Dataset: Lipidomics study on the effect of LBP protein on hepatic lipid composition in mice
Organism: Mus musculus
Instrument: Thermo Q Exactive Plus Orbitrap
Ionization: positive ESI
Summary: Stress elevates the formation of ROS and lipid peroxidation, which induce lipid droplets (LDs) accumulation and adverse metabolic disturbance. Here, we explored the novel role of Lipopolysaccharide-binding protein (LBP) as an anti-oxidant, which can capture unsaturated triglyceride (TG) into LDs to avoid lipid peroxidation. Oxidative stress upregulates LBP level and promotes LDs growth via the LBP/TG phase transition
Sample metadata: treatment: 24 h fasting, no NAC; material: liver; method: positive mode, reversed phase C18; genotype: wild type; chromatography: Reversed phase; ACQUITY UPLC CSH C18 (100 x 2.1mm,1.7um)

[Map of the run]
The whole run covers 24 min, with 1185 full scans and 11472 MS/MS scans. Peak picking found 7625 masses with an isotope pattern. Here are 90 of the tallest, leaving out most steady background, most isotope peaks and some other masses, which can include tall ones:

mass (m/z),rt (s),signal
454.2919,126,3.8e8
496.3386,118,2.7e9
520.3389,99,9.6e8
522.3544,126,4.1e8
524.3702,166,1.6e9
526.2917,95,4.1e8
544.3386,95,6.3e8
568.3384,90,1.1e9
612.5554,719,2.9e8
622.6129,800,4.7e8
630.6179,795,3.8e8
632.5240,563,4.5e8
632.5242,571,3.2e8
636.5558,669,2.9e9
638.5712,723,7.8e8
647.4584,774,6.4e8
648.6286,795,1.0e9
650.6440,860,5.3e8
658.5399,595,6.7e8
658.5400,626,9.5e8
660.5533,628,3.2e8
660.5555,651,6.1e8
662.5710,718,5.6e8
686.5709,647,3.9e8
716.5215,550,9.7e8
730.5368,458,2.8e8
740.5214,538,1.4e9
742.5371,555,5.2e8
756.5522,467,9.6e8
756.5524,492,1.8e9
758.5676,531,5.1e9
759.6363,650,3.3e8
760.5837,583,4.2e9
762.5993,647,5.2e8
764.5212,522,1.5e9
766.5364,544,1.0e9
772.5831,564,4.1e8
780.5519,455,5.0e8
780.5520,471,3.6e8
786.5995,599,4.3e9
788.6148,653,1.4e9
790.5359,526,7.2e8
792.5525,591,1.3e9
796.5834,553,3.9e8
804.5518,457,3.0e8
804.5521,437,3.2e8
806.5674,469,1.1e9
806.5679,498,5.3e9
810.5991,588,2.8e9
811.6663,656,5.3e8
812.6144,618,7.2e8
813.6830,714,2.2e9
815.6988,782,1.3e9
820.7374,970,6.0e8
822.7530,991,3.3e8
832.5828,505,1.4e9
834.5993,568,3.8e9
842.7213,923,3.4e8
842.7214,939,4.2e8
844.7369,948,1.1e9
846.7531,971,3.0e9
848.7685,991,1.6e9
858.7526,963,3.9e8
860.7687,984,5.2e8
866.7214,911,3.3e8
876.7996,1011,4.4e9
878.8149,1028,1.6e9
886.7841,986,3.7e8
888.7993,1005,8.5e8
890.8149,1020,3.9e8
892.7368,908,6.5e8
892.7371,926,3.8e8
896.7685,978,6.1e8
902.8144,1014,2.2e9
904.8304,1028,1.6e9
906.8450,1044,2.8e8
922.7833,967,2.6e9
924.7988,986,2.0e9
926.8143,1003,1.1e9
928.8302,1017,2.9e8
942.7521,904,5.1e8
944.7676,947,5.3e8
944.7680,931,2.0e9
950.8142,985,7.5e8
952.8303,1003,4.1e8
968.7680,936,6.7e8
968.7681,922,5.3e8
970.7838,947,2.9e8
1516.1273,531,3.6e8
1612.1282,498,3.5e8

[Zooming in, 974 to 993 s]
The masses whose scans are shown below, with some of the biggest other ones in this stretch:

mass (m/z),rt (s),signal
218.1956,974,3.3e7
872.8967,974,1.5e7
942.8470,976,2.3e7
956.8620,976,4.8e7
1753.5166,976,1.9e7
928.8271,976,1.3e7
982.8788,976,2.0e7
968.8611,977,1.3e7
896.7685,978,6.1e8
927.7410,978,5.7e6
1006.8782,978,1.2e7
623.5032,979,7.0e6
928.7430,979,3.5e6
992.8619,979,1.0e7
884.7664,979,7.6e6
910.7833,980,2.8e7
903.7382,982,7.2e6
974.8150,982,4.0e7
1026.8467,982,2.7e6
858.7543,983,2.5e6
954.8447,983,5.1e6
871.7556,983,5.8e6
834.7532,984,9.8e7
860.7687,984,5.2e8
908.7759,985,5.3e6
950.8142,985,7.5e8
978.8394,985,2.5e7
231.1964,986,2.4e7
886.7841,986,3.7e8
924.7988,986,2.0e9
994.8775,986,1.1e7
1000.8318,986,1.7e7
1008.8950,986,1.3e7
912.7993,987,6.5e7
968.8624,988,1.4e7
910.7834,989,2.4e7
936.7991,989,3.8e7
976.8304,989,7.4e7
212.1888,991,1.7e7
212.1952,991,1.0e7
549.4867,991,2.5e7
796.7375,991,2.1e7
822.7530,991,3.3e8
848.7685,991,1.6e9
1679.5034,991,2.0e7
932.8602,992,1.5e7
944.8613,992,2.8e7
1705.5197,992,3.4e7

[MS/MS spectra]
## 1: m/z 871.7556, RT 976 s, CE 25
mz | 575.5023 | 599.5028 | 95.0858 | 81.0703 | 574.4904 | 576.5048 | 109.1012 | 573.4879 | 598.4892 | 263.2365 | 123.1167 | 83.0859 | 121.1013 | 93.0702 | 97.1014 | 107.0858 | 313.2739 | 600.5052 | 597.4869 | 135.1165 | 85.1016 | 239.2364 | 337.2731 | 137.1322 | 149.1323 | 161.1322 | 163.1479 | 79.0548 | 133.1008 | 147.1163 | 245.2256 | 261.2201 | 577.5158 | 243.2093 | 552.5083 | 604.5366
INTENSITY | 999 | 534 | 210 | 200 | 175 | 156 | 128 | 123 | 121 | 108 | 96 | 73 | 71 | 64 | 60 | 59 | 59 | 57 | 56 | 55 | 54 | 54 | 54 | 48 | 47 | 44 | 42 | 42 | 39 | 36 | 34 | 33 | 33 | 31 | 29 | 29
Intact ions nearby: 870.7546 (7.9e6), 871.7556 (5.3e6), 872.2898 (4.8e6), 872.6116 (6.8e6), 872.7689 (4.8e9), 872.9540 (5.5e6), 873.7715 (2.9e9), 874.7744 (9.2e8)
Tentative composition C55H100NO6+.

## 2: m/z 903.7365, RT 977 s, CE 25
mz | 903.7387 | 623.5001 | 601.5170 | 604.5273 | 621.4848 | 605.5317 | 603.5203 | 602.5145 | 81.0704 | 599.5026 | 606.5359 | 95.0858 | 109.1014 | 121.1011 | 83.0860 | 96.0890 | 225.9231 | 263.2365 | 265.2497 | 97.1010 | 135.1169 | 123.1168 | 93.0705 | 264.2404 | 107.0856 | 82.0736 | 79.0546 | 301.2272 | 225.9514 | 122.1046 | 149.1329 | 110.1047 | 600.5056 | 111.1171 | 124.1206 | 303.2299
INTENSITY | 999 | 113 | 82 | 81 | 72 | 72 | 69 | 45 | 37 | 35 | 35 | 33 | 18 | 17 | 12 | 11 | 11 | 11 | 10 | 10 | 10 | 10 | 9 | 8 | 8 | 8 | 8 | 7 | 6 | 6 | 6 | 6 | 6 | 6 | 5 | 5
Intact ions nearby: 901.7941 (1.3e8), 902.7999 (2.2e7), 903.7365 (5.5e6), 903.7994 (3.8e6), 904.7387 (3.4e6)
Tentative composition C57H100NaO6+.
Fragment ions:
79.0546 C6H7+
81.0704 C6H9+
83.0860 C6H11+
93.0705 C7H9+
95.0858 C7H11+
97.1010 C7H13+
107.0856 C8H11+
109.1014 C8H13+
111.1171 C8H15+
121.1011 C9H13+
123.1168 C9H15+
135.1169 C10H15+
149.1329 C11H17+
263.2365 C18H31O+
265.2497 C16H34NaO+
303.2299 C18H32NaO2+
601.5170 C37H70NaO4+
605.5317 C42H69O2+
621.4848 C39H66NaO4+
623.5001 C39H68NaO4+
903.7387 precursor

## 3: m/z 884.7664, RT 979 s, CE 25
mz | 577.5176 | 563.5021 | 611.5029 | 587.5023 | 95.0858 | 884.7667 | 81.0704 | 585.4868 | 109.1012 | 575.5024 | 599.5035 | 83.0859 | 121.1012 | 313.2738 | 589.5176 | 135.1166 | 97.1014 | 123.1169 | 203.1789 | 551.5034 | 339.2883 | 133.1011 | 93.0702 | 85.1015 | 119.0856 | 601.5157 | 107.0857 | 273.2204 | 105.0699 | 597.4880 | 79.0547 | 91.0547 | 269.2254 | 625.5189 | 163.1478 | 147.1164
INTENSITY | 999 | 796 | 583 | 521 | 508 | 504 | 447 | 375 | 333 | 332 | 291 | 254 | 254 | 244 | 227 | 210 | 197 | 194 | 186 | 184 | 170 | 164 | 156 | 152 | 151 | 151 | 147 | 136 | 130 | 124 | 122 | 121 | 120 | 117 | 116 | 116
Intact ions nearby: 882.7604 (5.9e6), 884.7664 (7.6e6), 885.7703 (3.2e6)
triacylglycerol; TG 53:5; C56H98O6; [M+NH4]+.
Fragment ions:
79.0547 C6H7+
81.0704 C6H9+
83.0859 C6H11+
85.1015 C6H13+
91.0547 C7H7+
93.0702 C7H9+
95.0858 C7H11+
97.1014 C7H13+
105.0699 C8H9+
107.0857 C8H11+
109.1012 C8H13+
119.0856 C9H11+
121.1012 C9H13+
123.1169 C9H15+
133.1011 C10H13+
135.1166 C10H15+
147.1164 C11H15+
163.1478 C12H19+
203.1789 C15H23+
313.2738 C19H37O3+
551.5034 C35H67O4+
563.5021 C36H67O4+
575.5024 C37H67O4+
577.5176 C37H69O4+
585.4868 C38H65O4+
587.5023 C38H67O4+
589.5176 C38H69O4+
597.4880 C39H65O4+
599.5035 C39H67O4+
611.5029 C40H67O4+
625.5189 C41H69O4+
884.7667 precursor

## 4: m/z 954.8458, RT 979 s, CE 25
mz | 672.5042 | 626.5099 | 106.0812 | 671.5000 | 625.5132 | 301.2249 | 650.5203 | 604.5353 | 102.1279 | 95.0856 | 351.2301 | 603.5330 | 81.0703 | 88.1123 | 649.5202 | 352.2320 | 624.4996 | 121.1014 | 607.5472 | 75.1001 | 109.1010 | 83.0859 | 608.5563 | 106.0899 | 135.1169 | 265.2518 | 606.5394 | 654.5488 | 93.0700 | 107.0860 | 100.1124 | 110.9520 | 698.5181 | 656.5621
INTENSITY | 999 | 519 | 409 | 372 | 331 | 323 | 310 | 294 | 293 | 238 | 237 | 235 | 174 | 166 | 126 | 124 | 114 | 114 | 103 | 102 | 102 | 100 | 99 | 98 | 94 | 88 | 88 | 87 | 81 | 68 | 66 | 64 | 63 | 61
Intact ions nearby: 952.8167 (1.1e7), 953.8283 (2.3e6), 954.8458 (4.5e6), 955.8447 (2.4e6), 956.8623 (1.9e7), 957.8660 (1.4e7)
Tentative composition C61H112NO6+. This scan alone may not settle the call.

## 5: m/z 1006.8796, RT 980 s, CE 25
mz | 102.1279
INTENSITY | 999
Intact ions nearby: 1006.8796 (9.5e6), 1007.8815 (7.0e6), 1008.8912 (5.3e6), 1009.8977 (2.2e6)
Tentative composition C65H116NO6+. This scan alone may not settle the call. Confidence 0.78.
Fragment ions:
102.1279 C6H16N+

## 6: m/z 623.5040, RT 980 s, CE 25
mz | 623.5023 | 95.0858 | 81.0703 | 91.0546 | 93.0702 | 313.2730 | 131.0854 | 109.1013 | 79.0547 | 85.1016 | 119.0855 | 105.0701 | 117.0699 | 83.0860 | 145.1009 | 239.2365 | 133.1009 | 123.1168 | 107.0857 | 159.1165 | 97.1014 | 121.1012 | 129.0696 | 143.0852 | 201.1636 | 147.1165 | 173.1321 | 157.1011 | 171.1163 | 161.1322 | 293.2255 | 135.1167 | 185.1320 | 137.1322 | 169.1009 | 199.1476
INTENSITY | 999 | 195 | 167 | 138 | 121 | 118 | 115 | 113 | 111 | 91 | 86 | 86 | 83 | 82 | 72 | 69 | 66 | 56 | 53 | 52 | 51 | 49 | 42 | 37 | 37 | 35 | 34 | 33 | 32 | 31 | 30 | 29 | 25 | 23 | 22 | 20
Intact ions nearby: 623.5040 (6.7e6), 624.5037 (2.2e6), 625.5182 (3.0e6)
C41H67O4+; most likely C41H68O5 as [M+H-H2O]+. No structure assigned. Confidence 0.94.
Fragment ions:
79.0547 C6H7+
81.0703 C6H9+
83.0860 C6H11+
85.1016 C6H13+
91.0546 C7H7+
93.0702 C7H9+
95.0858 C7H11+
97.1014 C7H13+
105.0701 C8H9+
107.0857 C8H11+
109.1013 C8H13+
117.0699 C9H9+
119.0855 C9H11+
121.1012 C9H13+
123.1168 C9H15+
129.0696 C10H9+
131.0854 C10H11+
133.1009 C10H13+
135.1167 C10H15+
137.1322 C10H17+
143.0852 C11H11+
145.1009 C11H13+
147.1165 C11H15+
157.1011 C12H13+
159.1165 C12H15+
161.1322 C12H17+
169.1009 C13H13+
171.1163 C13H15+
173.1321 C13H17+
185.1320 C14H17+
199.1476 C15H19+
201.1636 C15H21+
239.2365 C16H31O+
313.2730 C19H37O3+
623.5023 precursor

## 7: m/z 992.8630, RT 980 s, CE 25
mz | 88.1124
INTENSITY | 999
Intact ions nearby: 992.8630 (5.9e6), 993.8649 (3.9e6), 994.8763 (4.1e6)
Tentative composition C64H114NO6+. Confidence 0.57.

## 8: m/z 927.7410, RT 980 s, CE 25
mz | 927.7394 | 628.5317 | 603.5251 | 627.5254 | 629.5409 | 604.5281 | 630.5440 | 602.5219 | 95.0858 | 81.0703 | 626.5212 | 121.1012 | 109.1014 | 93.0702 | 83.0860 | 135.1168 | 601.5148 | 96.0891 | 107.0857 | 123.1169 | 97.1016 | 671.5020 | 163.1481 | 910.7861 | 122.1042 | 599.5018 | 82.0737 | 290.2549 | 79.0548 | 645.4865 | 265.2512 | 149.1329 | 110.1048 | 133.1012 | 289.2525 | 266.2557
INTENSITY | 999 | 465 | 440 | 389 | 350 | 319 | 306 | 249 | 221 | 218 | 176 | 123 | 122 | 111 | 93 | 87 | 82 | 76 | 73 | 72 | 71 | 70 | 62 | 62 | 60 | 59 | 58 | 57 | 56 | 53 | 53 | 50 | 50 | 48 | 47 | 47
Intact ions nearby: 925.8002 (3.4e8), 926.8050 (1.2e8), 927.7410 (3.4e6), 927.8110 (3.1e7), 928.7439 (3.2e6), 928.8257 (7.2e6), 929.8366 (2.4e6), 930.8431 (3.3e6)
Tentative composition C59H100NaO6+. This scan alone may not settle the call. Some main peaks are unassigned, so the spectrum may be mixed. The spectrum may be mixed.

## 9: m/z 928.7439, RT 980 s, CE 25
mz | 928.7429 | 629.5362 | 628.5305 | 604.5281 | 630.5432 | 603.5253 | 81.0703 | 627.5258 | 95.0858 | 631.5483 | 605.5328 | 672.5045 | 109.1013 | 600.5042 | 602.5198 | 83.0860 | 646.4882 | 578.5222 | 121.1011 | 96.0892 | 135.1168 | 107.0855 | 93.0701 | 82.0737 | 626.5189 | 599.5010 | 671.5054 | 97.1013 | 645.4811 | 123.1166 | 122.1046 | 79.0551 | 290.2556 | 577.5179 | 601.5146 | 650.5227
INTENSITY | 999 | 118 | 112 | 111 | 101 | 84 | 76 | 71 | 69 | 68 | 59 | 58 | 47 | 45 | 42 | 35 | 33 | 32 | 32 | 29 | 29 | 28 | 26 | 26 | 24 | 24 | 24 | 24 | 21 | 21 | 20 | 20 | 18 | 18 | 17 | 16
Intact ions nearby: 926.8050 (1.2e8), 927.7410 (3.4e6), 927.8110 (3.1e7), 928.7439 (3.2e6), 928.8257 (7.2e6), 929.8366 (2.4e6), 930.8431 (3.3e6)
Tentative composition C59H100NaO6+. What was isolated is the M+1 isotope of that ion. The spectrum may be mixed.

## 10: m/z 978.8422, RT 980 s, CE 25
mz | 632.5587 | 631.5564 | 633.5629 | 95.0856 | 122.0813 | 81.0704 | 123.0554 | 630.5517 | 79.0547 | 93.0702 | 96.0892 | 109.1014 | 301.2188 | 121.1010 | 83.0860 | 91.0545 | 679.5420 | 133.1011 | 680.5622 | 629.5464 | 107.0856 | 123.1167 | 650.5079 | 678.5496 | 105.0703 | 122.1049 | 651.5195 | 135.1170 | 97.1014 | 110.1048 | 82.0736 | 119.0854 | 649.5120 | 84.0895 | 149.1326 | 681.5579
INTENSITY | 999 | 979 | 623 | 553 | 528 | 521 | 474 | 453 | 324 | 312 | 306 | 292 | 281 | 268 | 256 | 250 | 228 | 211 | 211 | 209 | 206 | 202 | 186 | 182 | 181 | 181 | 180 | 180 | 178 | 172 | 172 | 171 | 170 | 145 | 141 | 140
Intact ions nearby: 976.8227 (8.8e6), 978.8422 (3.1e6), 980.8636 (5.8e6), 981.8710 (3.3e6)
Tentative composition C63H112NO6+. This scan alone may not settle the call. Confidence 0.80.
Fragment ions:
79.0547 C6H7+
81.0704 C6H9+
83.0860 C6H11+
91.0545 C7H7+
93.0702 C7H9+
95.0856 C7H11+
97.1014 C7H13+
105.0703 C8H9+
107.0856 C8H11+
109.1014 C8H13+
119.0854 C9H11+
121.1010 C9H13+
123.1167 C9H15+
133.1011 C10H13+
135.1170 C10H15+
149.1326 C11H17+
631.5564 C40H73NO4+•
633.5629 C44H73O2+
678.5496 C44H72NO4+
680.5622 C44H74NO4+

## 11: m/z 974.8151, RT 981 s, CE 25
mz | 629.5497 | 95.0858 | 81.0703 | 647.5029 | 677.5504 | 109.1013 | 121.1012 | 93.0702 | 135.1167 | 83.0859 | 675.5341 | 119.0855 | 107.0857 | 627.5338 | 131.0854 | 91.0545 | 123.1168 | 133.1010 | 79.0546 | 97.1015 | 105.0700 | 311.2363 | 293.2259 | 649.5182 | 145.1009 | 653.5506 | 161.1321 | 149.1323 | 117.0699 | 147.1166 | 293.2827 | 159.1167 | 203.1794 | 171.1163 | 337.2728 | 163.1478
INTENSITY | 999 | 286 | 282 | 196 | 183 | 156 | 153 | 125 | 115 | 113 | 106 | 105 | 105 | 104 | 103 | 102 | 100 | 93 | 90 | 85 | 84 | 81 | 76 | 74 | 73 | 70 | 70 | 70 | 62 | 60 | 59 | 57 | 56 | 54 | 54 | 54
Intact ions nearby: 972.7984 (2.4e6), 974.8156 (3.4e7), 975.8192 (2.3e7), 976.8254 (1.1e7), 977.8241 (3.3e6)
Level 3: TG 60:9 | C63H104O6 | [M+NH4]+.
Fragment ions:
79.0546 C6H7+
81.0703 C6H9+
83.0859 C6H11+
91.0545 C7H7+
93.0702 C7H9+
95.0858 C7H11+
97.1015 C7H13+
105.0700 C8H9+
107.0857 C8H11+
109.1013 C8H13+
117.0699 C9H9+
119.0855 C9H11+
121.1012 C9H13+
123.1168 C9H15+
131.0854 C10H11+
133.1010 C10H13+
135.1167 C10H15+
145.1009 C11H13+
147.1166 C11H15+
149.1323 C11H17+
159.1167 C12H15+
161.1321 C12H17+
163.1478 C12H19+
171.1163 C13H15+
203.1794 C15H23+
293.2259 C22H29+
311.2363 C22H31O+
627.5338 C41H71O4+
629.5497 C41H73O4+
647.5029 C43H67O4+
649.5182 C43H69O4+
653.5506 C43H73O4+
675.5341 C45H71O4+
677.5504 C45H73O4+

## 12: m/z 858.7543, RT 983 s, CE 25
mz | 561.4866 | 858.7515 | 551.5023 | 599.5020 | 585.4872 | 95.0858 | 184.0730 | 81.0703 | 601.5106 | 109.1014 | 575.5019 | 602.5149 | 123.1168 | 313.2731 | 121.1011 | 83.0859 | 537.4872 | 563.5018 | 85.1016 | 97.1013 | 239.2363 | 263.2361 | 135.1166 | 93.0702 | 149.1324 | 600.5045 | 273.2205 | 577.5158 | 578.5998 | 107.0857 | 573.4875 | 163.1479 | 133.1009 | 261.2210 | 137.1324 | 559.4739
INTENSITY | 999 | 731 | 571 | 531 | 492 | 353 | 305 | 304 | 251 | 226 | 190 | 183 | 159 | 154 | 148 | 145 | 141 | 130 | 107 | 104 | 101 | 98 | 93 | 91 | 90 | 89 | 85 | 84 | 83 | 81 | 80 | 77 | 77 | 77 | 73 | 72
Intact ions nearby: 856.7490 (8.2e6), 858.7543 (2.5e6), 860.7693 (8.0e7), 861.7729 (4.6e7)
Precursor ion composition C54H100NO6+; no structure assigned.
Fragment ions:
81.0703 C6H9+
83.0859 C6H11+
85.1016 C6H13+
93.0702 C7H9+
95.0858 C7H11+
97.1013 C7H13+
107.0857 C8H11+
109.1014 C8H13+
121.1011 C9H13+
123.1168 C9H15+
133.1009 C10H13+
135.1166 C10H15+
137.1324 C10H17+
149.1324 C11H17+
163.1479 C12H19+
261.2210 C18H29O+
313.2731 C19H37O3+
537.4872 C34H65O4+
551.5023 C35H67O4+
559.4739 C36H63O4+
561.4866 C36H65O4+
573.4875 C37H65O4+
575.5019 C37H67O4+
585.4872 C38H65O4+
599.5020 C39H67O4+
601.5106 C38H67NO4+•
602.5149 C38H68NO4+
858.7515 precursor

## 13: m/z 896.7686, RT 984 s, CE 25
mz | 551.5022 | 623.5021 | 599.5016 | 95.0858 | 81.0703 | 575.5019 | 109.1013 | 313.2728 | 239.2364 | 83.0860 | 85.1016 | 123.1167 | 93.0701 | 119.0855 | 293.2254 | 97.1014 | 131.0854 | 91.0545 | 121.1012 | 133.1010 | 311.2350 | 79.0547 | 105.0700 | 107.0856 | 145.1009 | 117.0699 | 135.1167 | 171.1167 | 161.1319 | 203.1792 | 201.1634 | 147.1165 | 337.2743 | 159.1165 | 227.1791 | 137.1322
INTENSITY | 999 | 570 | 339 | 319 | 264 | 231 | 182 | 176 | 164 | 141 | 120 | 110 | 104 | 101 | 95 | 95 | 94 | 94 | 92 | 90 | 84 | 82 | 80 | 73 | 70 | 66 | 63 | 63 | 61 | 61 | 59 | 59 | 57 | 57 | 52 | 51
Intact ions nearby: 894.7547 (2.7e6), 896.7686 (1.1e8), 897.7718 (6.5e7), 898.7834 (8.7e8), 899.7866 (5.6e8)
Level 3: TG 54:6 | C57H98O6 | [M+NH4]+.
Fragment ions:
79.0547 C6H7+
81.0703 C6H9+
83.0860 C6H11+
85.1016 C6H13+
91.0545 C7H7+
93.0701 C7H9+
95.0858 C7H11+
97.1014 C7H13+
105.0700 C8H9+
107.0856 C8H11+
109.1013 C8H13+
117.0699 C9H9+
119.0855 C9H11+
121.1012 C9H13+
123.1167 C9H15+
131.0854 C10H11+
133.1010 C10H13+
135.1167 C10H15+
137.1322 C10H17+
145.1009 C11H13+
147.1165 C11H15+
159.1165 C12H15+
161.1319 C12H17+
171.1167 C13H15+
201.1634 C15H21+
203.1792 C15H23+
227.1791 C17H23+
239.2364 C16H31O+
337.2743 C21H37O3+
551.5022 C35H67O4+
575.5019 C37H67O4+
623.5021 C41H67O4+

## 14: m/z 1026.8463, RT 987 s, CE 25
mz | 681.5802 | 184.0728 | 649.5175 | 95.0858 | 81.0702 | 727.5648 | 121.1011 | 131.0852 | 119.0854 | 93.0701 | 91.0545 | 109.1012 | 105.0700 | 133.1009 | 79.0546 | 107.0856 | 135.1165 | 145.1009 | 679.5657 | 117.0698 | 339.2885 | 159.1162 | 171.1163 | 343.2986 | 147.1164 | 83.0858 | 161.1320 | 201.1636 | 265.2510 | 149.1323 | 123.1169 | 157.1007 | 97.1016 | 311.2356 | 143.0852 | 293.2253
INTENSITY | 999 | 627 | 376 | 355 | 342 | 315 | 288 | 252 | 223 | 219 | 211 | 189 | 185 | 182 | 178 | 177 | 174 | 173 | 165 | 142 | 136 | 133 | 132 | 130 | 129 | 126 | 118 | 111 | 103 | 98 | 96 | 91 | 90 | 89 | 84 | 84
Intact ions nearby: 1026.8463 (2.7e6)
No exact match. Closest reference: TG 60:10 ([M+NH4]+ 972.8015), shifted by +54.0470 (+C4H6). So [M+NH4]+ of C67H108O6. The link is tentative.
Fragment ions:
91.0545 C7H7+
93.0701 C7H9+
95.0858 C7H11+
97.1016 C7H13+
105.0700 C8H9+
107.0856 C8H11+
109.1012 C8H13+
117.0698 C9H9+
119.0854 C9H11+
121.1011 C9H13+
123.1169 C9H15+
131.0852 C10H11+
133.1009 C10H13+
135.1165 C10H15+
143.0852 C11H11+
145.1009 C11H13+
147.1164 C11H15+
149.1323 C11H17+
157.1007 C12H13+
159.1162 C12H15+
161.1320 C12H17+
171.1163 C13H15+
201.1636 C15H21+
339.2885 C21H39O3+
649.5175 C43H69O4+
679.5657 C45H75O4+
681.5802 C45H77O4+
727.5648 C49H75O4+

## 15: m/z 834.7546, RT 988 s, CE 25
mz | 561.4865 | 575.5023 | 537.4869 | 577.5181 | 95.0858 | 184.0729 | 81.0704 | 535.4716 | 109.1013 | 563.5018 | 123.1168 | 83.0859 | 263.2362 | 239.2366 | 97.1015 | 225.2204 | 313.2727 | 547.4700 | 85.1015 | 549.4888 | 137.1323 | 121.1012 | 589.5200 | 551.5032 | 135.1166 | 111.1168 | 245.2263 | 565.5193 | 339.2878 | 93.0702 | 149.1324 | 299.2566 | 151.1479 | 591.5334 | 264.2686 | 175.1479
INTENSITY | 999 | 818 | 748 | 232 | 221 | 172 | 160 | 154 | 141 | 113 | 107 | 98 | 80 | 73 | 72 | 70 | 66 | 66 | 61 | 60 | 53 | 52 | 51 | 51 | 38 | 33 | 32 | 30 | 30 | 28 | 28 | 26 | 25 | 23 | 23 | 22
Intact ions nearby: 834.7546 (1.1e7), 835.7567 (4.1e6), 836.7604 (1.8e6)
Lipid: TG 49:2 (C52H96O6, [M+NH4]+).
Fragment ions:
81.0704 C6H9+
83.0859 C6H11+
85.1015 C6H13+
95.0858 C7H11+
97.1015 C7H13+
109.1013 C8H13+
121.1012 C9H13+
123.1168 C9H15+
137.1323 C10H17+
239.2366 C16H31O+
535.4716 C34H63O4+
537.4869 C34H65O4+
549.4888 C35H65O4+
551.5032 C35H67O4+
561.4865 C36H65O4+
575.5023 C37H67O4+
577.5181 C37H69O4+
589.5200 C38H69O4+

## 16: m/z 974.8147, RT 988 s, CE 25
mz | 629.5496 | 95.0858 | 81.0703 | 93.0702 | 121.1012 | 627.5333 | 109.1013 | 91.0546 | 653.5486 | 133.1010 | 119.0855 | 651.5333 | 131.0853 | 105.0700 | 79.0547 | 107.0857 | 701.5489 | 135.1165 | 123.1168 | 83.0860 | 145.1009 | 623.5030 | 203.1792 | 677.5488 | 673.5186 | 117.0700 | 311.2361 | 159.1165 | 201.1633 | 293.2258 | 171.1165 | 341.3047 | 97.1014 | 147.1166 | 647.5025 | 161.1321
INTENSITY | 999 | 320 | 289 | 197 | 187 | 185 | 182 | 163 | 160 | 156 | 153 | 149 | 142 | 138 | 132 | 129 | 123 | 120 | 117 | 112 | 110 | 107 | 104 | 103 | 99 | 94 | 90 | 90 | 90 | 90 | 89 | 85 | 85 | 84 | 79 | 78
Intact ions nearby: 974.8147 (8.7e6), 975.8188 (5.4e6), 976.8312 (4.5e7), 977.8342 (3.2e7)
Tentative composition C63H108NO6+.
Fragment ions:
79.0547 C6H7+
81.0703 C6H9+
83.0860 C6H11+
91.0546 C7H7+
93.0702 C7H9+
95.0858 C7H11+
97.1014 C7H13+
105.0700 C8H9+
107.0857 C8H11+
109.1013 C8H13+
117.0700 C9H9+
119.0855 C9H11+
121.1012 C9H13+
123.1168 C9H15+
131.0853 C10H11+
133.1010 C10H13+
135.1165 C10H15+
145.1009 C11H13+
147.1166 C11H15+
159.1165 C12H15+
161.1321 C12H17+
171.1165 C13H15+
201.1633 C15H21+
203.1792 C15H23+
293.2258 C22H29+
341.3047 C21H41O3+
623.5030 C41H67O4+
627.5333 C41H71O4+
629.5496 C41H73O4+
647.5025 C43H67O4+
651.5333 C43H71O4+
653.5486 C43H73O4+
673.5186 C45H69O4+
677.5488 C45H73O4+
701.5489 C47H73O4+

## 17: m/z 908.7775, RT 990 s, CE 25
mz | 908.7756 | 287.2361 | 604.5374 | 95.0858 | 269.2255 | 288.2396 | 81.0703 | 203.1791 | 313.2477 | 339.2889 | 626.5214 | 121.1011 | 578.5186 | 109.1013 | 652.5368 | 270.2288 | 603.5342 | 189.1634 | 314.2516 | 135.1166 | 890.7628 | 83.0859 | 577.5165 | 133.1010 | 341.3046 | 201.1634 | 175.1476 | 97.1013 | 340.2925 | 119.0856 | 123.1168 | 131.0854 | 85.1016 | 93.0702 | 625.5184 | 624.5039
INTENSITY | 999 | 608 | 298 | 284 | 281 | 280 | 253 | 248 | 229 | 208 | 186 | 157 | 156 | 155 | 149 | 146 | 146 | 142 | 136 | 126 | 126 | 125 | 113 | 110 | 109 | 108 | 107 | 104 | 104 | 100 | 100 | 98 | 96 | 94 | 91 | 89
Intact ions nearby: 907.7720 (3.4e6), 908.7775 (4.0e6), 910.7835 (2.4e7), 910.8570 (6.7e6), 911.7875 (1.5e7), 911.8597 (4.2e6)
Tentative composition C59H103O6+. What was isolated is the M+1 isotope of that ion. Confidence 0.85.

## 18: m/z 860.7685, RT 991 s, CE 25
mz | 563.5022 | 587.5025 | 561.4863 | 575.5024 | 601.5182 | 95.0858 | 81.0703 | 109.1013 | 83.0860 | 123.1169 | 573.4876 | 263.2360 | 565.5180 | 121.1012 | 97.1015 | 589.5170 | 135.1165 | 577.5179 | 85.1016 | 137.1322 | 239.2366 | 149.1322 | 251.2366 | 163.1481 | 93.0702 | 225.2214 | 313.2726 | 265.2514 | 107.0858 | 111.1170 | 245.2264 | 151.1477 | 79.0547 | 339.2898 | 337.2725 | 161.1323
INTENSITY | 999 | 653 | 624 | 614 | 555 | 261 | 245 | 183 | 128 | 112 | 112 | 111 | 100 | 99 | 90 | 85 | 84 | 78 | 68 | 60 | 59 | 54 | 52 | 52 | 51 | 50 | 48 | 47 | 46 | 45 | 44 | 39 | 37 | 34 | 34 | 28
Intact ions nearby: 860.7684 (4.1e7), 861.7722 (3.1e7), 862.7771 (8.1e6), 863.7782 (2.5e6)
triacylglycerol; TG 51:3; C54H98O6; [M+NH4]+.
Fragment ions:
81.0703 C6H9+
83.0860 C6H11+
85.1016 C6H13+
93.0702 C7H9+
95.0858 C7H11+
97.1015 C7H13+
107.0858 C8H11+
109.1013 C8H13+
111.1170 C8H15+
121.1012 C9H13+
123.1169 C9H15+
135.1165 C10H15+
137.1322 C10H17+
149.1322 C11H17+
163.1481 C12H19+
225.2214 C15H29O+
239.2366 C16H31O+
245.2264 C18H29+
251.2366 C17H31O+
561.4863 C36H65O4+
563.5022 C36H67O4+
565.5180 C36H69O4+
573.4876 C37H65O4+
575.5024 C37H67O4+
577.5179 C37H69O4+
587.5025 C38H67O4+
601.5182 C39H69O4+

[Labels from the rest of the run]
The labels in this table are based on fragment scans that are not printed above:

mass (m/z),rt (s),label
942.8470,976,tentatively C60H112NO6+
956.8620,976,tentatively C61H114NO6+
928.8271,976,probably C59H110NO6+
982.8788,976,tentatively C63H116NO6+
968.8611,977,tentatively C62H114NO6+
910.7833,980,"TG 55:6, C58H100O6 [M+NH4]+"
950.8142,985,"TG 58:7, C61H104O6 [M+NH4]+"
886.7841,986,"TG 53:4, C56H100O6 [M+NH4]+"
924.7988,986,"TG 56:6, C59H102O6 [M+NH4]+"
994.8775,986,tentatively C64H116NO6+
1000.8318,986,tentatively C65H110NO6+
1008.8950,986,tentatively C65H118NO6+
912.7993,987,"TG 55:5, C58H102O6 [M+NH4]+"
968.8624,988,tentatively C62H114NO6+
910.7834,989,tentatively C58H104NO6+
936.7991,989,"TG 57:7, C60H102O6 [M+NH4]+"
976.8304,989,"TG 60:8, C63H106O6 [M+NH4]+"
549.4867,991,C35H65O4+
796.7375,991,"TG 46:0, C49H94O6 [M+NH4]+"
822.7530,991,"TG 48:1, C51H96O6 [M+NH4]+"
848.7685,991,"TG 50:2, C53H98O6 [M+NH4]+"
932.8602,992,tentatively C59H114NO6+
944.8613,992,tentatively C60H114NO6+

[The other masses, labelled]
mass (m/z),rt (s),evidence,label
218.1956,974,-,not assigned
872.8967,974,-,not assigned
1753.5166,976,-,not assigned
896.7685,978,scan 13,"TG 54:6, C57H98O6 [M+NH4]+"
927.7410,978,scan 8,tentatively C59H100NaO6+ (the spectrum may be mixed)
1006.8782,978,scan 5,tentatively C65H116NO6+
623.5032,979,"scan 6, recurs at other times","probably C41H68O5 [M+H-H2O]+ (perhaps background, or a peak's tail)"
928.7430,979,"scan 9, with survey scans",probably an isotope peak of 927.7410
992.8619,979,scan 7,tentatively C64H114NO6+
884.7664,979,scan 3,"TG 53:5, C56H98O6 [M+NH4]+"
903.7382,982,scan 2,tentatively C57H100NaO6+
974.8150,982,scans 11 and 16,"TG 60:9, C63H104O6 [M+NH4]+"
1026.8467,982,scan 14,probably C67H108O6 [M+NH4]+
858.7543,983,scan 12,C54H100NO6+
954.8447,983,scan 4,tentatively C61H112NO6+
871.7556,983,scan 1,perhaps an isotope peak of C55H100NO6+
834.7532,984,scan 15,"TG 49:2, C52H96O6 [M+NH4]+"
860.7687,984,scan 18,"TG 51:3, C54H98O6 [M+NH4]+"
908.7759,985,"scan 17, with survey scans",probably an isotope peak of 907.7732
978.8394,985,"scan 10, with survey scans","probably an isotope peak of 976.8304, and not the ion that its scan alone suggests"
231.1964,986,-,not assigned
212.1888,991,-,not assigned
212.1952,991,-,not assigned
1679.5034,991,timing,probably [2M+NH4]+ of the molecule that gives 848.7685 (TG 50:2)
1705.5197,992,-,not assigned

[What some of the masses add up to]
- At 991 s, 2 masses probably come from one molecule, TG 50:2 (C53H98O6): 848.7685 [M+NH4]+ and 1679.5034 [2M+NH4]+.